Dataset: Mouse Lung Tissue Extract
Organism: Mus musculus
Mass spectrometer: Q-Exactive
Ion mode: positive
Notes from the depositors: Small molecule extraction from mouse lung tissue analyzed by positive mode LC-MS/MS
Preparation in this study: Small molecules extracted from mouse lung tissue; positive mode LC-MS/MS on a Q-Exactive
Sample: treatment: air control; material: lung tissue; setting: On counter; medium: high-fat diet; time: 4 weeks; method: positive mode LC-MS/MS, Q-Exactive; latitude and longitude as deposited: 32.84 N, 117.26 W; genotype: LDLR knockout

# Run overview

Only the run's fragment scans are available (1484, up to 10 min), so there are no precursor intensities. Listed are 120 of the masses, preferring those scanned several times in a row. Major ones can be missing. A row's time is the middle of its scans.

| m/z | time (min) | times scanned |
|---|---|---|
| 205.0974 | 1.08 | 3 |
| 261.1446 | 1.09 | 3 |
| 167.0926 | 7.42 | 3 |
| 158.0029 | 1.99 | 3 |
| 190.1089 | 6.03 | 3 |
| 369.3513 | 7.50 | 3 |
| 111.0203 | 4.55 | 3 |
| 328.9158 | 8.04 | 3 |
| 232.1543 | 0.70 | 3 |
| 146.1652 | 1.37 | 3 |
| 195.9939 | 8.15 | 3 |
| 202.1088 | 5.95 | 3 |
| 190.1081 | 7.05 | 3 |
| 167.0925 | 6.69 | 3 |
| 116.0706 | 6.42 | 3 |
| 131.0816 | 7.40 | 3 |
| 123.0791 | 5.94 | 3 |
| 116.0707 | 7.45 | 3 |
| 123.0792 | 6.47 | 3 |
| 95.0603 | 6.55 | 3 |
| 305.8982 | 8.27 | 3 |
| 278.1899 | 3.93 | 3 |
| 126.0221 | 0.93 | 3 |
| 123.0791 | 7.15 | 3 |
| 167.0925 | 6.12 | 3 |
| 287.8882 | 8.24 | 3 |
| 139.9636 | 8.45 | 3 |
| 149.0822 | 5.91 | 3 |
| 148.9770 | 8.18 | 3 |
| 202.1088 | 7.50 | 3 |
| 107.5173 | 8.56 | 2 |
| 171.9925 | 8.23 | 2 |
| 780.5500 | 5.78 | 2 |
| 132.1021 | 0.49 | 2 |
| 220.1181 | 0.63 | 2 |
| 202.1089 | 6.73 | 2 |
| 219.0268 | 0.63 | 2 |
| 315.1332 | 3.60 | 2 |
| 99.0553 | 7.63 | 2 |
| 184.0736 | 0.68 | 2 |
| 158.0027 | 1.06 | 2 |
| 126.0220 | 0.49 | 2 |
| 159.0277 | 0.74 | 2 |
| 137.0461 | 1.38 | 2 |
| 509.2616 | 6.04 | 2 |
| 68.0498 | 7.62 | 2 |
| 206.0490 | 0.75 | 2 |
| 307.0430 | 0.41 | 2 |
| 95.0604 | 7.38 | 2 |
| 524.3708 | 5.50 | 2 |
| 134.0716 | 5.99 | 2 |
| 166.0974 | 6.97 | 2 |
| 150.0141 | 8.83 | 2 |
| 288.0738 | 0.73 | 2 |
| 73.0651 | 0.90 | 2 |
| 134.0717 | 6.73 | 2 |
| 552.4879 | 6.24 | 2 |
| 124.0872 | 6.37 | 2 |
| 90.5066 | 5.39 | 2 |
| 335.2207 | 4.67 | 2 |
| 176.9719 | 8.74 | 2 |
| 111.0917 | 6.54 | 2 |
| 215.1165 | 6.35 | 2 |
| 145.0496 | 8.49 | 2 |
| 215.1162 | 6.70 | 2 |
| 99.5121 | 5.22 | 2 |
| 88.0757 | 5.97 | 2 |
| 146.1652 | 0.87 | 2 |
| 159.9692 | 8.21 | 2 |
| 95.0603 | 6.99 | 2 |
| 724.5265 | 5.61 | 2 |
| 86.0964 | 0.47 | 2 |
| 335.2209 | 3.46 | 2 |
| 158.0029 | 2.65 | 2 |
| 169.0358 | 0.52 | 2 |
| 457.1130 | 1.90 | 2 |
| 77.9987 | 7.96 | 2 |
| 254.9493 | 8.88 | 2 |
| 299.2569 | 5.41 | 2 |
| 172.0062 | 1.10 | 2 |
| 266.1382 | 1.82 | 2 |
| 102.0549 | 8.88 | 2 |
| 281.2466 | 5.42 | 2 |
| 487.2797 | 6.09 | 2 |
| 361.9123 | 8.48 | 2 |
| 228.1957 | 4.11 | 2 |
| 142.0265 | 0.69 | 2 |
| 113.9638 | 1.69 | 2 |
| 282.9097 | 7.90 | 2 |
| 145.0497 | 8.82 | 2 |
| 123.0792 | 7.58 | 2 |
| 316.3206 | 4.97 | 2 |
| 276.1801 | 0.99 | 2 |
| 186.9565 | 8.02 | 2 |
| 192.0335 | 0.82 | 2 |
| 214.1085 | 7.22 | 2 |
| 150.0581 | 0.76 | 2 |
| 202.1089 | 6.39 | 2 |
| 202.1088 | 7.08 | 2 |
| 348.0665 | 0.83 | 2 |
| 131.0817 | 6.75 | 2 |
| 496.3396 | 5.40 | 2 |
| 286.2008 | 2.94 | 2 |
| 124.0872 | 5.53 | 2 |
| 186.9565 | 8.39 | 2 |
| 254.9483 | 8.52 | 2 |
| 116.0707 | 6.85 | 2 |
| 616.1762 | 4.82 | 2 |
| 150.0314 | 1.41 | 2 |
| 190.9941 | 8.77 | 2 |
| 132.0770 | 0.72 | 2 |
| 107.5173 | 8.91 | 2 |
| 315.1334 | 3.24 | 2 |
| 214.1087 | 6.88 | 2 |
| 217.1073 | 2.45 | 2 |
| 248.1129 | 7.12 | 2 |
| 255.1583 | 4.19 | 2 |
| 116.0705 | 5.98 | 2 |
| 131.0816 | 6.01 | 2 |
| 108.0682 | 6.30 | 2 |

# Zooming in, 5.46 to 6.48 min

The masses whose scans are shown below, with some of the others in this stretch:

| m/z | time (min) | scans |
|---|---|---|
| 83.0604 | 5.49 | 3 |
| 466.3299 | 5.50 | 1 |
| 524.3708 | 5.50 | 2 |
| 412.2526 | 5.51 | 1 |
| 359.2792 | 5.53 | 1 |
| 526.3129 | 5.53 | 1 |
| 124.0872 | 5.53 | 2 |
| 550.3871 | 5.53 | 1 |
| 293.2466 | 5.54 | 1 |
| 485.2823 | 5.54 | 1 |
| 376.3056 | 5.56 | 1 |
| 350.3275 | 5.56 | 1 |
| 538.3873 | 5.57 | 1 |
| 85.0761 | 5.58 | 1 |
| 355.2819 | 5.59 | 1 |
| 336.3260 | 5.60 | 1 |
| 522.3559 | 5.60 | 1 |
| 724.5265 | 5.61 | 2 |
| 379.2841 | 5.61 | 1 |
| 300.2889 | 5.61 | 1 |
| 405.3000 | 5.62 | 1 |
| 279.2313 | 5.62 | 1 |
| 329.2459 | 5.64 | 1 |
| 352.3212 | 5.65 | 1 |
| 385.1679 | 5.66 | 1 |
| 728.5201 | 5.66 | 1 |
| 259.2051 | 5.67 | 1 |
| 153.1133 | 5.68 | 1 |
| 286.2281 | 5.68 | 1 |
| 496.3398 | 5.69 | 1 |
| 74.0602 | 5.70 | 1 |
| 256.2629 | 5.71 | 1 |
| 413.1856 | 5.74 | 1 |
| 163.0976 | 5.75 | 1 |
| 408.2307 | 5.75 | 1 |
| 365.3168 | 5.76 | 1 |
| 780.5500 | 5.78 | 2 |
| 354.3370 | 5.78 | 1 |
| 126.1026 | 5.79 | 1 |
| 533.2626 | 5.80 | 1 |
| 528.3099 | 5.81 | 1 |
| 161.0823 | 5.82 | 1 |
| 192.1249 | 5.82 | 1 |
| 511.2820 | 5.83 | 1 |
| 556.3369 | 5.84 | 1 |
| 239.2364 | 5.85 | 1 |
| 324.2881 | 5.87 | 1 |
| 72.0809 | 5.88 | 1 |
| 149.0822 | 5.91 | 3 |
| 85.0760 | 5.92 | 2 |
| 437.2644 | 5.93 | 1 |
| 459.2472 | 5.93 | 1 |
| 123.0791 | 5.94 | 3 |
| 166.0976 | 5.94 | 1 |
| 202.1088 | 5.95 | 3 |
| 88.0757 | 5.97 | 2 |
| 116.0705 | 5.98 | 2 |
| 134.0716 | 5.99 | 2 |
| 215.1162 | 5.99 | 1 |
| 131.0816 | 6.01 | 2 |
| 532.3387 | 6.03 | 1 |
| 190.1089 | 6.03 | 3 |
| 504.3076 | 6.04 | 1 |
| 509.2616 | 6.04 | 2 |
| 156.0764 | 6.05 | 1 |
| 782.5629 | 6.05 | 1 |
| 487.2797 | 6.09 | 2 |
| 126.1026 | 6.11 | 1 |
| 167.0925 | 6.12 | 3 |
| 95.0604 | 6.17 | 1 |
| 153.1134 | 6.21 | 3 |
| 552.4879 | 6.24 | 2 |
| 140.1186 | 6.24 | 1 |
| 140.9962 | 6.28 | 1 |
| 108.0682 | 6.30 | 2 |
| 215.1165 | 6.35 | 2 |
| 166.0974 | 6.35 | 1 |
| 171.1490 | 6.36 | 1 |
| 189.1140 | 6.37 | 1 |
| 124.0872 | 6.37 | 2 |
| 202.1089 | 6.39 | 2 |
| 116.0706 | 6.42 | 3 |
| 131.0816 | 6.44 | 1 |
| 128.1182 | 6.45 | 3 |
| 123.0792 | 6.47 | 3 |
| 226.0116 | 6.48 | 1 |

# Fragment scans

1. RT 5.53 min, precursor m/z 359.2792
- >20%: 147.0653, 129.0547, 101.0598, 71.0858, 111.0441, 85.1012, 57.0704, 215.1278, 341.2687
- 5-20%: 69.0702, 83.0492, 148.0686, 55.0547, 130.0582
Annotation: C20H39O5+; most likely C20H38O5 as [M+H]+. No structure assigned. Confidence 1.00. Likely class: Fatty Acyls.
Assigned peaks: 341.2687 = C20H37O4+ (H2O lost); 215.1278 = C11H19O4+; 147.0653 = C6H11O4+; 129.0547 = C6H9O3+; 111.0441 = C6H7O2+; 101.0598 = C5H9O2+; 85.1012 = C6H13+; 83.0492 = C5H7O+; 71.0858 = C5H11+; 69.0702 = C5H9+; 57.0704 = C4H9+; 55.0547 = C4H7+

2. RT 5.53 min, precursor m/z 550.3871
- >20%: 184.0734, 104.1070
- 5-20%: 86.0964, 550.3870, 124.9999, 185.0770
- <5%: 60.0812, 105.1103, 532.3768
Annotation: [M+H]+ of LPC 20:1, C28H56NO7P (rule-based lipid annotation).
Assigned peaks: 550.3870 = C28H57NO7P+ precursor; 184.0734 = C5H15NO4P+; 124.9999 = C2H6O4P+; 104.1070 = C5H14NO+; 86.0964 = C5H12N+; 60.0812 = C3H10N+

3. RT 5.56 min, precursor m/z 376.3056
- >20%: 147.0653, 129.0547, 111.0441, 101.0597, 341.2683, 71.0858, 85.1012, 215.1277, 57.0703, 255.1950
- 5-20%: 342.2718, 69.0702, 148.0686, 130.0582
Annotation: Appears at about the same time as scan 1, and together they fit one molecule, C20H38O5, as [M+H]+ there and [M+NH4]+ here. That would make the ion C20H42NO5+.
Assigned peaks: 341.2683 = C20H37O4+ (H2O + NH3 lost); 147.0653 = C6H11O4+; 129.0547 = C6H9O3+; 111.0441 = C6H7O2+; 101.0597 = C5H9O2+; 85.1012 = C6H13+; 71.0858 = C5H11+; 69.0702 = C5H9+; 57.0703 = C4H9+

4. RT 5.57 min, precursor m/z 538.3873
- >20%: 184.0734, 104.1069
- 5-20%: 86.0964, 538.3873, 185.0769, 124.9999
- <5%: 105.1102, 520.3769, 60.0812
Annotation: Fragments are those of a lysophosphatidylcholine. Mass fits LPC 19:0, C27H56NO7P, as [M+H]+.
Assigned peaks: 538.3873 = C27H57NO7P+ precursor; 520.3769 = C27H55NO6P+ (H2O lost); 184.0734 = C5H15NO4P+; 124.9999 = C2H6O4P+; 104.1069 = C5H14NO+; 86.0964 = C5H12N+; 60.0812 = C3H10N+

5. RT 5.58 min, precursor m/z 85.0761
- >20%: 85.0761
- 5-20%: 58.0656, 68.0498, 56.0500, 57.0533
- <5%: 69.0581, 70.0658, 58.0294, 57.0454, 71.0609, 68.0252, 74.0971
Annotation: The ion is C4H9N2+. Confidence 0.92.
Assigned peaks: 85.0761 = C4H9N2+ precursor; 71.0609 = C3H7N2+ (CH2 lost); 68.0498 = C4H6N+ (NH3 lost); 58.0656 = C3H8N+ (HCN lost); 57.0454 = C2H5N2+ (C2H4 lost); 56.0500 = C3H6N+ (CH3N lost)

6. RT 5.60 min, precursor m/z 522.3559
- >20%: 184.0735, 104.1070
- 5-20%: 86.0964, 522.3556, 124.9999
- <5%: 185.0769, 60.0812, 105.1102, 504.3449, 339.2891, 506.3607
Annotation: lysophosphatidylcholine; LPC 18:1; C26H52NO7P; [M+H]+.
Assigned peaks: 522.3556 = C26H53NO7P+ precursor; 184.0735 = C5H15NO4P+; 124.9999 = C2H6O4P+; 104.1070 = C5H14NO+; 86.0964 = C5H12N+

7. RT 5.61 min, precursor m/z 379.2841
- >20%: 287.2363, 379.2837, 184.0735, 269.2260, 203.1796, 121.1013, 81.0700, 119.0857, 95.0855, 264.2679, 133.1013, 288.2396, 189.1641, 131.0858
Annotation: Best formula C23H38O4 as [M+H]+; not identified further.
Assigned peaks: 379.2837 = C23H39O4+ precursor; 287.2363 = C20H31O+ (C3H8O3 lost); 269.2260 = C20H29+; 203.1796 = C15H23+; 189.1641 = C14H21+; 133.1013 = C10H13+; 131.0858 = C10H11+; 121.1013 = C9H13+; 119.0857 = C9H11+; 95.0855 = C7H11+; 81.0700 = C6H9+

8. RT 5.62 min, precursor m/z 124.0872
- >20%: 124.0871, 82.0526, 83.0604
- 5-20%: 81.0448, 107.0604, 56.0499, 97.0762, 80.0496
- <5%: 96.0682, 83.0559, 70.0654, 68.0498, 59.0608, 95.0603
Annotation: The ion is C6H10N3+. Confidence 1.00.
Assigned peaks: 124.0871 = C6H10N3+ precursor; 107.0604 = C6H7N2+ (NH3 lost); 97.0762 = C5H9N2+ (HCN lost); 95.0603 = C5H7N2+ (CH3N lost); 83.0604 = C4H7N2+ (C2H3N lost); 81.0448 = C4H5N2+ (C2H5N lost); 80.0496 = C5H6N+ (CH4N2 lost); 70.0654 = C4H8N+ (C2H2N2 lost); 68.0498 = C4H6N+ (C2H4N2 lost); 59.0608 = C2H7N2+ (C4H3N lost); 56.0499 = C3H6N+ (C3H4N2 lost)

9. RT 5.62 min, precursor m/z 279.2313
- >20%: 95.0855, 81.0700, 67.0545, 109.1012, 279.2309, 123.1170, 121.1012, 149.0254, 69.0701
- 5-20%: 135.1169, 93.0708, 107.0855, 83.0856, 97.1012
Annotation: The ion is C18H31O2+. Confidence 1.00. Likely class: Fatty Acyls.
Assigned peaks: 279.2309 = C18H31O2+ precursor; 135.1169 = C10H15+; 123.1170 = C9H15+; 121.1012 = C9H13+; 109.1012 = C8H13+; 107.0855 = C8H11+; 97.1012 = C7H13+; 95.0855 = C7H11+; 93.0708 = C7H9+; 83.0856 = C6H11+; 81.0700 = C6H9+; 69.0701 = C5H9+; 67.0545 = C5H7+

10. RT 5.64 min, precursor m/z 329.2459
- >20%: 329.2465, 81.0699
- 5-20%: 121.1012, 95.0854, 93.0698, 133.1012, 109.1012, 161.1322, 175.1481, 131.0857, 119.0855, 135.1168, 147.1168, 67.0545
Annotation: The ion is C22H33O2+. Confidence 1.00. Likely class: Fatty Acyls.
Assigned peaks: 329.2465 = C22H33O2+ precursor; 175.1481 = C13H19+; 161.1322 = C12H17+; 147.1168 = C11H15+; 135.1168 = C10H15+; 133.1012 = C10H13+; 131.0857 = C10H11+; 121.1012 = C9H13+; 119.0855 = C9H11+; 109.1012 = C8H13+; 95.0854 = C7H11+; 93.0698 = C7H9+; 81.0699 = C6H9+; 67.0545 = C5H7+

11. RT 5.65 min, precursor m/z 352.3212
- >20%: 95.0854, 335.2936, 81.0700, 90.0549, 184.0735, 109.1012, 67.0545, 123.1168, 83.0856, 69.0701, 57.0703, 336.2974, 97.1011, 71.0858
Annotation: Formula candidates: C22H42NO2+ 0.90. Top candidate: [M+H]+ of C22H41NO2. Under C22H42NO2+: fragments: 335.2936 C22H39O2+, 123.1168 C9H15+, 109.1012 C8H13+, 97.1011 C7H13+, 95.0854 C7H11+, 90.0549 C3H8NO2+, 83.0856 C6H11+, 81.0700 C6H9+, 71.0858 C5H11+, 69.0701 C5H9+, 67.0545 C5H7+, 57.0703 C4H9+. Losses from the precursor: NH3 to 335.2936.

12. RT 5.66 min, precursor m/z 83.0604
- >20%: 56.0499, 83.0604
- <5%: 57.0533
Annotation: C4H7N2+; most likely C4H6N2 as [M+H]+. No structure assigned. Confidence 0.95.
Structure candidates for C4H6N2 [M+H]+, most likely first: Fomepizole, Cc1cn[nH]c1 0.39; 4-methylimidazole, Cc1cnc[nH]1 0.09; not listed 0.52
Assigned peaks: 83.0604 = C4H7N2+ precursor; 56.0499 = C3H6N+ (HCN lost)

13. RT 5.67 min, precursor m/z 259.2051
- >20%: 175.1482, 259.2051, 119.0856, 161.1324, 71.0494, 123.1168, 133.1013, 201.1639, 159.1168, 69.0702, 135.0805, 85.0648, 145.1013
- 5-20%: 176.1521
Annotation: The ion is C18H27O+. Confidence 1.00. Likely class: Prenol lipids.
Assigned peaks: 259.2051 = C18H27O+ precursor; 201.1639 = C15H21+ (C3H6O lost); 175.1482 = C13H19+ (C5H8O lost); 161.1324 = C12H17+ (C6H10O lost); 159.1168 = C12H15+; 145.1013 = C11H13+; 135.0805 = C9H11O+; 133.1013 = C10H13+; 123.1168 = C9H15+; 119.0856 = C9H11+; 85.0648 = C5H9O+; 71.0494 = C4H7O+; 69.0702 = C5H9+

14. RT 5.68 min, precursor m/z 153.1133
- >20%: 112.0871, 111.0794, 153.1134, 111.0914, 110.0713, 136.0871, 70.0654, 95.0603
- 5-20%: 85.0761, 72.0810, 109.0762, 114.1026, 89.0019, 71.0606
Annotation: The ion is C7H13N4+. Confidence 1.00.
Assigned peaks: 153.1134 = C7H13N4+ precursor; 136.0871 = C7H10N3+ (NH3 lost); 114.1026 = C5H12N3+ (C2HN lost); 112.0871 = C5H10N3+ (C2H3N lost); 111.0914 = C6H11N2+ (CH2N2 lost); 110.0713 = C5H8N3+ (C2H5N lost); 109.0762 = C6H9N2+ (CH4N2 lost); 95.0603 = C5H7N2+ (C2H6N2 lost); 85.0761 = C4H9N2+ (C3H4N2 lost); 72.0810 = C4H10N+ (C3H3N3 lost); 71.0606 = C3H7N2+ (C4H6N2 lost); 70.0654 = C4H8N+ (C3H5N3 lost)

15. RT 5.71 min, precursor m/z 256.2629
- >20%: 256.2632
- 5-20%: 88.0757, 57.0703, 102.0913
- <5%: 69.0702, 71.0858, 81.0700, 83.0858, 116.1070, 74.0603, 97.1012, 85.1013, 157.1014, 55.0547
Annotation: C16H33NO, [M+H]+: Palmitamide or an isomer (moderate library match). CCCCCCCCCCCCCCCC(N)=O Lipid shorthand: FA 16:0 amide. Chain, branch and double-bond positions are not determined. Belongs to Fatty Acyls.
Assigned peaks: 256.2632 = C16H34NO+ precursor; 116.1070 = C6H14NO+; 102.0913 = C5H12NO+; 97.1012 = C7H13+; 88.0757 = C4H10NO+; 85.1013 = C6H13+; 83.0858 = C6H11+; 81.0700 = C6H9+; 74.0603 = C3H8NO+; 71.0858 = C5H11+; 69.0702 = C5H9+; 57.0703 = C4H9+; 55.0547 = C4H7+

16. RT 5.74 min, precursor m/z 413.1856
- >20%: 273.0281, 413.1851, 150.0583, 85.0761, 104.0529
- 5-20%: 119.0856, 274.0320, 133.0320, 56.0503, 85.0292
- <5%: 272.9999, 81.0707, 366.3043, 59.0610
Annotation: [M+Na]+ of C22H31O4P; a weak lead is Isodecyl diphenyl phosphate, CC(C)CCCCCCCOP(=O)(Oc1ccccc1)Oc1ccccc1 or something close to it. Confidence 0.59. Likely class: Organic phosphoric acids and derivatives.
Structure candidates for C22H31O4P [M+Na]+, most likely first: Isodecyl diphenyl phosphate, CC(C)CCCCCCCOP(=O)(Oc1ccccc1)Oc1ccccc1 0.41; diphenyl 2-propylheptyl phosphate, CCCCCC(CCC)COP(=O)(Oc1ccccc1)Oc1ccccc1 0.10; decyl diphenyl phosphate, CCCCCCCCCCOP(=O)(Oc1ccccc1)Oc1ccccc1 0.03; not listed 0.46
Assigned peaks: 413.1851 = C22H31NaO4P+ precursor; 273.0281 = C12H11NaO4P+; 119.0856 = C9H11+

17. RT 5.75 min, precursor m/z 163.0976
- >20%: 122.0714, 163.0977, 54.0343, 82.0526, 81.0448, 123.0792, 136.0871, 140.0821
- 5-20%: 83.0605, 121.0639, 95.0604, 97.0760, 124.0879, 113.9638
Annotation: The ion is C8H11N4+. Confidence 1.00.
Assigned peaks: 163.0977 = C8H11N4+ precursor; 136.0871 = C7H10N3+ (HCN lost); 124.0879 = C6H10N3+ (C2HN lost); 123.0792 = C6H9N3+•; 122.0714 = C6H8N3+ (C2H3N lost); 121.0639 = C6H7N3+•; 97.0760 = C5H9N2+ (C3H2N2 lost); 95.0604 = C5H7N2+ (C3H4N2 lost); 83.0605 = C4H7N2+ (C4H4N2 lost); 81.0448 = C4H5N2+ (C4H6N2 lost); 54.0343 = C3H4N+

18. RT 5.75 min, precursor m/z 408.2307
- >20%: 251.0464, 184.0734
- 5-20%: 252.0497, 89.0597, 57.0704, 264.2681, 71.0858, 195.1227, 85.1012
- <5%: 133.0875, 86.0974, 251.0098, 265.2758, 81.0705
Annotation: Comes out with scan 16, and together they fit one molecule, C22H31O4P, as [M+Na]+ there and [M+NH4]+ here. That would make the ion C22H35NO4P+.
Assigned peaks: 251.0464 = C12H12O4P+; 184.0734 = C5H15NO4P+; 85.1012 = C6H13+; 71.0858 = C5H11+; 57.0704 = C4H9+

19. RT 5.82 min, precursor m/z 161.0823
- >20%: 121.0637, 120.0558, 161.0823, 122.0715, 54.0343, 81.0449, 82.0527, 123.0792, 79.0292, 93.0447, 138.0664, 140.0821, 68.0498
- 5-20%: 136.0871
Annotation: The ion is C8H9N4+. Confidence 1.00.
Assigned peaks: 161.0823 = C8H9N4+ precursor; 122.0715 = C6H8N3+ (C2HN lost); 121.0637 = C6H7N3+•; 120.0558 = C6H6N3+ (C2H3N lost); 93.0447 = C5H5N2+ (C3H4N2 lost); 81.0449 = C4H5N2+ (C4H4N2 lost); 79.0292 = C4H3N2+ (C4H6N2 lost); 68.0498 = C4H6N+ (C4H3N3 lost); 54.0343 = C3H4N+

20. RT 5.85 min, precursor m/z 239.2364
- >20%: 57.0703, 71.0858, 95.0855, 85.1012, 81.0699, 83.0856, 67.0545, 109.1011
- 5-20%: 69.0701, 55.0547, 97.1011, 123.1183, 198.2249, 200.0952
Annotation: The ion is C16H31O+. Confidence 1.00. Likely class: Fatty Acyls.
Assigned peaks: 109.1011 = C8H13+; 97.1011 = C7H13+; 95.0855 = C7H11+; 85.1012 = C6H13+; 83.0856 = C6H11+; 81.0699 = C6H9+; 71.0858 = C5H11+; 69.0701 = C5H9+; 67.0545 = C5H7+; 57.0703 = C4H9+; 55.0547 = C4H7+

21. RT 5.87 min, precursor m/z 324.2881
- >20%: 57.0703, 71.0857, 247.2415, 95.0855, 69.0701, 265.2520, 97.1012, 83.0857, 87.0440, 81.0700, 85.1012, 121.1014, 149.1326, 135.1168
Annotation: Formula candidates: C20H38NO2+ 0.51. Under C20H38NO2+: assigned product ions: 265.2520 C18H33O+, 247.2415 C18H31+, 149.1326 C11H17+, 135.1168 C10H15+, 121.1014 C9H13+, 97.1012 C7H13+, 95.0855 C7H11+, 87.0440 C4H7O2+, 85.1012 C6H13+, 83.0857 C6H11+, 81.0700 C6H9+, 71.0857 C5H11+, 69.0701 C5H9+, 57.0703 C4H9+.

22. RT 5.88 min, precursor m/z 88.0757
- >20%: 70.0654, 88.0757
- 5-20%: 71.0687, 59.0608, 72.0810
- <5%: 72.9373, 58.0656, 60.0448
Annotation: C4H10NO+; most likely C4H9NO as [M+H]+. No structure assigned. Confidence 0.99.
Structure candidates for C4H9NO [M+H]+, most likely first: 4-Aminobutanal, NCCCC=O 0.13; not listed 0.87
Assigned peaks: 88.0757 = C4H10NO+ precursor; 70.0654 = C4H8N+ (H2O lost)

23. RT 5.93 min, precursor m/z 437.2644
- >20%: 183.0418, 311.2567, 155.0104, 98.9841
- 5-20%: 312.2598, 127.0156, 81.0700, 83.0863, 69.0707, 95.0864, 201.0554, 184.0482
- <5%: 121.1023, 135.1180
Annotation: C21H42O7P+; most likely C21H41O7P as [M+H]+. No structure assigned. Confidence 0.96. Likely class: Glycerophospholipids.
Structure candidates for C21H41O7P [M+H]+, most likely first: CCCCCCC=CCCCCCCCC(=O)OCC(O)COP(=O)(O)OCC (in silico) 0.19; not listed 0.81
Assigned peaks: 311.2567 = C19H35O3+; 183.0418 = C5H12O5P+; 155.0104 = C3H8O5P+; 135.1180 = C10H15+; 127.0156 = C2H8O4P+; 121.1023 = C9H13+; 98.9841 = H4O4P+; 95.0864 = C7H11+; 83.0863 = C6H11+; 81.0700 = C6H9+; 69.0707 = C5H9+

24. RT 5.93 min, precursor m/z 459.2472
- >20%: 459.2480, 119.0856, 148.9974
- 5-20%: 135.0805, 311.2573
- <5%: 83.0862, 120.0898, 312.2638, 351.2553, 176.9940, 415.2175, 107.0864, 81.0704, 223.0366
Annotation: Comes out with scan 23, and together they fit one molecule, C21H41O7P, as [M+H]+ there and [M+Na]+ here. That would make the ion C21H41NaO7P+.
Assigned peaks: 459.2480 = C21H41NaO7P+ precursor; 148.9974 = C2H7NaO4P+; 135.0805 = C9H11O+; 119.0856 = C9H11+; 83.0862 = C6H11+

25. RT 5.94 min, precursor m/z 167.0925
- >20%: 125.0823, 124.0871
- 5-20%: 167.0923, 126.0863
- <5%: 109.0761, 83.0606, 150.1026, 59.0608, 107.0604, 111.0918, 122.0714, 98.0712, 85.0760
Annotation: C7H11N4O+; most likely C7H10N4O as [M+H]+. No structure assigned. Confidence 0.95. Likely class: Organonitrogen compounds.
Structure candidates for C7H10N4O [M+H]+, most likely first: CC(=O)Nc1nc(C)nc(C)n1 (in silico) 0.06; CC(=O)Nc1nnc(C)c(C)n1 (in silico) 0.05; N-[6-(methylamino)pyrimidin-4-yl]acetamide, CNc1cc(NC(C)=O)ncn1 0.04; not listed 0.85
Assigned peaks: 167.0923 = C7H11N4O+ precursor; 125.0823 = C5H9N4+ (C2H2O lost); 124.0871 = C6H10N3+ (HNCO lost); 109.0761 = C6H9N2+ (CH2N2O lost)

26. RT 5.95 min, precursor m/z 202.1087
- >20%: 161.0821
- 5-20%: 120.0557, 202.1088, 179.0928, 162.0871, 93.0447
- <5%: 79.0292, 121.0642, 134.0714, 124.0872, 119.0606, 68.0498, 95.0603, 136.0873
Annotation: The ion is C10H12N5+. Confidence 0.99.
Assigned peaks: 202.1088 = C10H12N5+ precursor; 161.0821 = C8H9N4+ (C2H3N lost); 134.0714 = C7H8N3+ (C3H4N2 lost); 120.0557 = C6H6N3+ (C4H6N2 lost); 93.0447 = C5H5N2+; 79.0292 = C4H3N2+

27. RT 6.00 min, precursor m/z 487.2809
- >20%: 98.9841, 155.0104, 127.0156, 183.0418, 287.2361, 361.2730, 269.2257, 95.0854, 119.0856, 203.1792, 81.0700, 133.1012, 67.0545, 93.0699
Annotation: C25H44O7P+; most likely C25H43O7P as [M+H]+. No structure assigned. Confidence 0.99. Likely class: Glycerophospholipids.
Structure candidates for C25H43O7P [M+H]+, most likely first: CCCCCC=CCC=CCC=CCC=CCCCC(=O)OCC(O)COP(=O)(O)OCC (in silico) 0.17; CCCCCC=CCC=CCC=CCC=CCCCC(=O)OC(CO)COP(=O)(O)OCC (in silico) 0.04; not listed 0.79
Assigned peaks: 361.2730 = C23H37O3+; 287.2361 = C20H31O+; 269.2257 = C20H29+; 203.1792 = C15H23+; 183.0418 = C5H12O5P+; 155.0104 = C3H8O5P+; 133.1012 = C10H13+; 127.0156 = C2H8O4P+; 119.0856 = C9H11+; 98.9841 = H4O4P+; 95.0854 = C7H11+; 93.0699 = C7H9+; 81.0700 = C6H9+; 67.0545 = C5H7+

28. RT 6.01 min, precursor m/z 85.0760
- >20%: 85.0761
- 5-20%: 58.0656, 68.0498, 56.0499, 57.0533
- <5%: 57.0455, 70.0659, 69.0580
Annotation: The ion is C4H9N2+. Confidence 0.92.
Assigned peaks: 85.0761 = C4H9N2+ precursor; 68.0498 = C4H6N+ (NH3 lost); 58.0656 = C3H8N+ (HCN lost); 57.0455 = C2H5N2+ (C2H4 lost); 56.0499 = C3H6N+ (CH3N lost)

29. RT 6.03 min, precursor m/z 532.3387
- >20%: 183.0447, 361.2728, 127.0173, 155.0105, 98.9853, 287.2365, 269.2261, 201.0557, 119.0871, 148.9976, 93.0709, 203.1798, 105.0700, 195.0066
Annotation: Ion formula probably C27H51NO7P+. Confidence 0.55.
Structure candidates for C27H47O7P [M+NH4]+, most likely first: CCCCCC=CCC=CCC=CCC=CCCCC(=O)OCC(O)COP(=O)(OCC)OCC (in silico) 0.15; not listed 0.85
Assigned peaks: 361.2728 = C23H37O3+; 287.2365 = C20H31O+; 269.2261 = C20H29+; 203.1798 = C15H23+; 201.0557 = C12H9O3+; 183.0447 = C12H7O2+; 155.0105 = C3H8O5P+; 105.0700 = C8H9+; 98.9853 = H4O4P+; 93.0709 = C7H9+

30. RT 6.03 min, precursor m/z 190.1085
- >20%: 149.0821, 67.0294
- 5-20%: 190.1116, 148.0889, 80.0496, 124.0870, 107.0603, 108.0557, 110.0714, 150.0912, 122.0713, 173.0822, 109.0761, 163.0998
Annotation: The ion is C9H12N5+. Confidence 0.99.
Assigned peaks: 173.0822 = C9H9N4+ (NH3 lost); 149.0821 = C7H9N4+ (C2H3N lost); 124.0870 = C6H10N3+ (C3H2N2 lost); 122.0713 = C6H8N3+ (C3H4N2 lost); 110.0714 = C5H8N3+ (C4H4N2 lost); 109.0761 = C6H9N2+ (C3H3N3 lost); 108.0557 = C5H6N3+ (C4H6N2 lost); 107.0603 = C6H7N2+ (C3H5N3 lost); 80.0496 = C5H6N+; 67.0294 = C3H3N2+

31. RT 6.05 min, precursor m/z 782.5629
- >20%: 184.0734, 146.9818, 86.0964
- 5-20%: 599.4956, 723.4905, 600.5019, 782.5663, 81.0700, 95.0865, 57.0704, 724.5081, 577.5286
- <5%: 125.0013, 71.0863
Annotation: The ion is C42H82NNaO8P+. Confidence 0.95. Likely class: Glycerophospholipids.
Assigned peaks: 782.5663 = C42H82NNaO8P+ precursor; 723.4905 = C39H73NaO8P+ (C3H9N lost); 146.9818 = C2H5NaO4P+; 95.0865 = C7H11+; 86.0964 = C5H12N+; 81.0700 = C6H9+; 71.0863 = C5H11+; 57.0704 = C4H9+

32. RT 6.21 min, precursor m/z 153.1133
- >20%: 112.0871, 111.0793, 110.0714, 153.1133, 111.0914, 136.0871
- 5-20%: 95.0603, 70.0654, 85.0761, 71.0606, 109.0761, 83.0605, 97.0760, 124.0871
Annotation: The ion is C7H13N4+. Confidence 0.98.
Assigned peaks: 153.1133 = C7H13N4+ precursor; 136.0871 = C7H10N3+ (NH3 lost); 124.0871 = C6H10N3+ (CH3N lost); 112.0871 = C5H10N3+ (C2H3N lost); 111.0914 = C6H11N2+ (CH2N2 lost); 110.0714 = C5H8N3+ (C2H5N lost); 109.0761 = C6H9N2+ (CH4N2 lost); 97.0760 = C5H9N2+ (C2H4N2 lost); 95.0603 = C5H7N2+ (C2H6N2 lost); 85.0761 = C4H9N2+ (C3H4N2 lost); 83.0605 = C4H7N2+ (C3H6N2 lost); 71.0606 = C3H7N2+ (C4H6N2 lost); 70.0654 = C4H8N+ (C3H5N3 lost)

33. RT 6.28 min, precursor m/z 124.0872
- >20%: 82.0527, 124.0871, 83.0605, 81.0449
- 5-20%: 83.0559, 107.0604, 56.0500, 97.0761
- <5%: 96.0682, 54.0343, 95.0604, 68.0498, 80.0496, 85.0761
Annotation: The ion is C6H10N3+. Confidence 1.00.
Assigned peaks: 124.0871 = C6H10N3+ precursor; 107.0604 = C6H7N2+ (NH3 lost); 97.0761 = C5H9N2+ (HCN lost); 83.0605 = C4H7N2+ (C2H3N lost); 81.0449 = C4H5N2+ (C2H5N lost); 56.0500 = C3H6N+ (C3H4N2 lost)

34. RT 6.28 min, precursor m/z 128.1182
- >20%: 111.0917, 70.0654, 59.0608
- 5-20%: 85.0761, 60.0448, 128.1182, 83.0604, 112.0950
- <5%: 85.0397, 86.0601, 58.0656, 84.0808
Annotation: The ion is C6H14N3+. Confidence 1.00.
Structure candidates for C6H13N3 [M+H]+, most likely first: 2-(2-methyl-4,5-dihydroimidazol-1-yl)ethanamine, CC1=NCCN1CCN 0.10; not listed 0.90
Assigned peaks: 128.1182 = C6H14N3+ precursor; 111.0917 = C6H11N2+ (NH3 lost); 85.0761 = C4H9N2+ (C2H5N lost); 83.0604 = C4H7N2+ (C2H7N lost); 70.0654 = C4H8N+ (C2H6N2 lost); 59.0608 = C2H7N2+ (C4H7N lost)

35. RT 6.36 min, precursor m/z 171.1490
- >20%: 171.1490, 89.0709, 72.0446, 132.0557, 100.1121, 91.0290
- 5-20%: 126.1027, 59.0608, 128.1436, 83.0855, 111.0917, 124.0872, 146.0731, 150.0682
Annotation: C9H19N2O+; most likely C9H18N2O as [M+H]+. No structure assigned. Confidence 0.97.
Structure candidates for C9H18N2O [M+H]+, most likely first: 3-Cyclohexyl-1,1-dimethylurea, CN(C)C(=O)NC1CCCCC1 0.14; not listed 0.86
Assigned peaks: 171.1490 = C9H19N2O+ precursor; 128.1436 = C8H18N+ (HNCO lost); 111.0917 = C6H11N2+ (C3H8O lost); 100.1121 = C6H14N+ (C3H5NO lost); 89.0709 = C3H9N2O+ (C6H10 lost); 83.0855 = C6H11+ (C3H8N2O lost); 72.0446 = C3H6NO+ (C6H13N lost); 59.0608 = C2H7N2+

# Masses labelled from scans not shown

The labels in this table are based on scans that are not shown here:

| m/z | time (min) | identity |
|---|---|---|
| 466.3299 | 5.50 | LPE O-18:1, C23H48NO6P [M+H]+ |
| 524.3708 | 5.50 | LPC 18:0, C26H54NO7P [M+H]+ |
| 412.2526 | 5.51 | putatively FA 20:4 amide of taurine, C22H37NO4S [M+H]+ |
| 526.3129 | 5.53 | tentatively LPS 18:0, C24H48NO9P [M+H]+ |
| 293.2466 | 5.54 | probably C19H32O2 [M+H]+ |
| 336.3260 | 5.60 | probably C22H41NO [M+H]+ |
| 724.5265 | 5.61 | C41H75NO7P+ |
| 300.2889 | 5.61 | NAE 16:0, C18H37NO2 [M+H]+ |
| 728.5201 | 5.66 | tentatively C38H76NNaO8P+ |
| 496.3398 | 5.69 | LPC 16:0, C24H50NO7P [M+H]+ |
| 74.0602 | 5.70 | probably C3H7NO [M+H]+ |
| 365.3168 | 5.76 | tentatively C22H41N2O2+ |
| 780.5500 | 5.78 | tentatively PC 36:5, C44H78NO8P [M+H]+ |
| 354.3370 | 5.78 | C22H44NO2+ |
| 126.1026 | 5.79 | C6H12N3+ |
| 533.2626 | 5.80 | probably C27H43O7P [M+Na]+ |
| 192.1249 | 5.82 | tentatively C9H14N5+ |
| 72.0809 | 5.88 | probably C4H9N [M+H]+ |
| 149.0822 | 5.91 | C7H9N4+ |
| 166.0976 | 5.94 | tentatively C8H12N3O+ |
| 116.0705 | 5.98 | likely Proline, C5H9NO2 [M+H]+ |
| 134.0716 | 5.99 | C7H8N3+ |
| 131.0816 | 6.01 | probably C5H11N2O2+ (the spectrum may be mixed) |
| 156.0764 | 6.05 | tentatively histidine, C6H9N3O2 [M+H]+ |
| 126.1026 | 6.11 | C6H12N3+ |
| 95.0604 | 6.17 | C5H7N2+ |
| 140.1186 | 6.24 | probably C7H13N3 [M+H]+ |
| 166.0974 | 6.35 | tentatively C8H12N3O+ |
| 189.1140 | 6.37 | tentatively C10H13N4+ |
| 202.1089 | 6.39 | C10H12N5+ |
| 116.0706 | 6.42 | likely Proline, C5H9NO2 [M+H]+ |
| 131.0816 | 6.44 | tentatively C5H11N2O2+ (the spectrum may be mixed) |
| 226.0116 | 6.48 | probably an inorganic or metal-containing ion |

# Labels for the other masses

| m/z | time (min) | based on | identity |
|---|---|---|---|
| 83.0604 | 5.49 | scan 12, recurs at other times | probably C4H6N2 [M+H]+ (perhaps background, or a peak's tail) |
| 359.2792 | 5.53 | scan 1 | probably C20H38O5 [M+H]+ |
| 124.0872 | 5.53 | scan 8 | C6H10N3+ |
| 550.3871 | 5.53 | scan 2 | LPC 20:1, C28H56NO7P [M+H]+ |
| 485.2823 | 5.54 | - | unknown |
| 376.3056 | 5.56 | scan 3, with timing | probably [M+NH4]+ of the molecule that gives 359.2792 (C20H38O5) |
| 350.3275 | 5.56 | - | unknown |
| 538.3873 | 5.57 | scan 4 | LPC 19:0, C27H56NO7P [M+H]+ |
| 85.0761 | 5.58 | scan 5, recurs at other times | C4H9N2+ (perhaps background, or a peak's tail) |
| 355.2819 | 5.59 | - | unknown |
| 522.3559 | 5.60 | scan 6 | LPC 18:1, C26H52NO7P [M+H]+ |
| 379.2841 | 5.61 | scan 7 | probably C23H38O4 [M+H]+ |
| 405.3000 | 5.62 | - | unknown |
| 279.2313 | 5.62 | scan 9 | C18H31O2+ |
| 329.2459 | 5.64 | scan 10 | C22H33O2+ |
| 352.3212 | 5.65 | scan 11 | unknown |
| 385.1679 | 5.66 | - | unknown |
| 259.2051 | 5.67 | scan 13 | C18H27O+ |
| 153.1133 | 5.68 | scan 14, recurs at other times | C7H13N4+ (perhaps background, or a peak's tail) |
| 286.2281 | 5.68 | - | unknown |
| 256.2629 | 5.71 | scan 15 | tentatively Palmitamide or an isomer, C16H33NO [M+H]+, usually a lab contaminant |
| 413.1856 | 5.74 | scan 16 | tentatively Isodecyl diphenyl phosphate or an isomer, C22H31O4P [M+Na]+, usually a lab contaminant |
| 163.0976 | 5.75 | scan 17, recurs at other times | C8H11N4+ (perhaps background, or a peak's tail) |
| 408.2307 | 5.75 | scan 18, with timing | probably [M+NH4]+ of the molecule that gives 413.1856 (tentatively Isodecyl diphenyl phosphate or an isomer), usually a lab contaminant |
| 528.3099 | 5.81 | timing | probably [M+NH4]+ of the molecule that gives 533.2626 (C27H43O7P) |
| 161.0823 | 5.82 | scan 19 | C8H9N4+ |
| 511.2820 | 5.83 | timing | probably [M+H]+ of the molecule that gives 533.2626 (C27H43O7P) |
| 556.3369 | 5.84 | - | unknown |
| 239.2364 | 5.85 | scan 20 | C16H31O+ |
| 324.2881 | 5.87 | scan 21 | unknown |
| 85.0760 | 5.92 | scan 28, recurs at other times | C4H9N2+ (perhaps background, or a peak's tail) |
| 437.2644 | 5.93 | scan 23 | probably C21H41O7P [M+H]+ |
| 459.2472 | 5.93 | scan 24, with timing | probably [M+Na]+ of the molecule that gives 437.2644 (C21H41O7P) |
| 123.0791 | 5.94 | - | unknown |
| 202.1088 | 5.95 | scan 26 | C10H12N5+ |
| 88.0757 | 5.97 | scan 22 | probably C4H9NO [M+H]+ |
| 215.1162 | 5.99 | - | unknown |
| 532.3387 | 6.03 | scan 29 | tentatively C27H51NO7P+ |
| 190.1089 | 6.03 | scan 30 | C9H12N5+ |
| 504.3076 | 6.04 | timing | probably [M+NH4]+ of the molecule that gives 487.2797 (C25H43O7P) |
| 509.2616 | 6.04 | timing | probably [M+Na]+ of the molecule that gives 487.2797 (C25H43O7P) |
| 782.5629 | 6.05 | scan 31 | C42H82NNaO8P+ |
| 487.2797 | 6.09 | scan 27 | probably C25H43O7P [M+H]+ |
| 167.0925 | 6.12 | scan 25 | probably C7H10N4O [M+H]+ |
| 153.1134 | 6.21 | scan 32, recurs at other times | C7H13N4+ (perhaps background, or a peak's tail) |
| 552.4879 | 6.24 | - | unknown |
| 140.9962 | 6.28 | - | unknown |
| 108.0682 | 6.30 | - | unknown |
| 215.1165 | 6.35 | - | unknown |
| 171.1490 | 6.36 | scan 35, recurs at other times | probably C9H18N2O [M+H]+ (perhaps background, or a peak's tail) |
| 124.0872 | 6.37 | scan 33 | C6H10N3+ |
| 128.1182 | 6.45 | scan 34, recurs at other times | C6H14N3+ (perhaps background, or a peak's tail) |
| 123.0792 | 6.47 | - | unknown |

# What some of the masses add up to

- At 5.53 min, 2 masses probably come from one molecule, C20H38O5: 359.2792 [M+H]+ and 376.3056 [M+NH4]+.
- At 5.74 min, 2 masses probably come from one molecule, tentatively Isodecyl diphenyl phosphate or an isomer (C22H31O4P), usually a lab contaminant: 413.1856 [M+Na]+ and 408.2307 [M+NH4]+.
- At 5.80 min, 3 masses probably come from one molecule, C27H43O7P: 533.2626 [M+Na]+, 511.2820 [M+H]+ and 528.3099 [M+NH4]+.
- At 5.93 min, 2 masses probably come from one molecule, C21H41O7P: 437.2644 [M+H]+ and 459.2472 [M+Na]+.
- At 6.09 min, 3 masses probably come from one molecule, C25H43O7P: 487.2797 [M+H]+, 509.2616 [M+Na]+ and 504.3076 [M+NH4]+.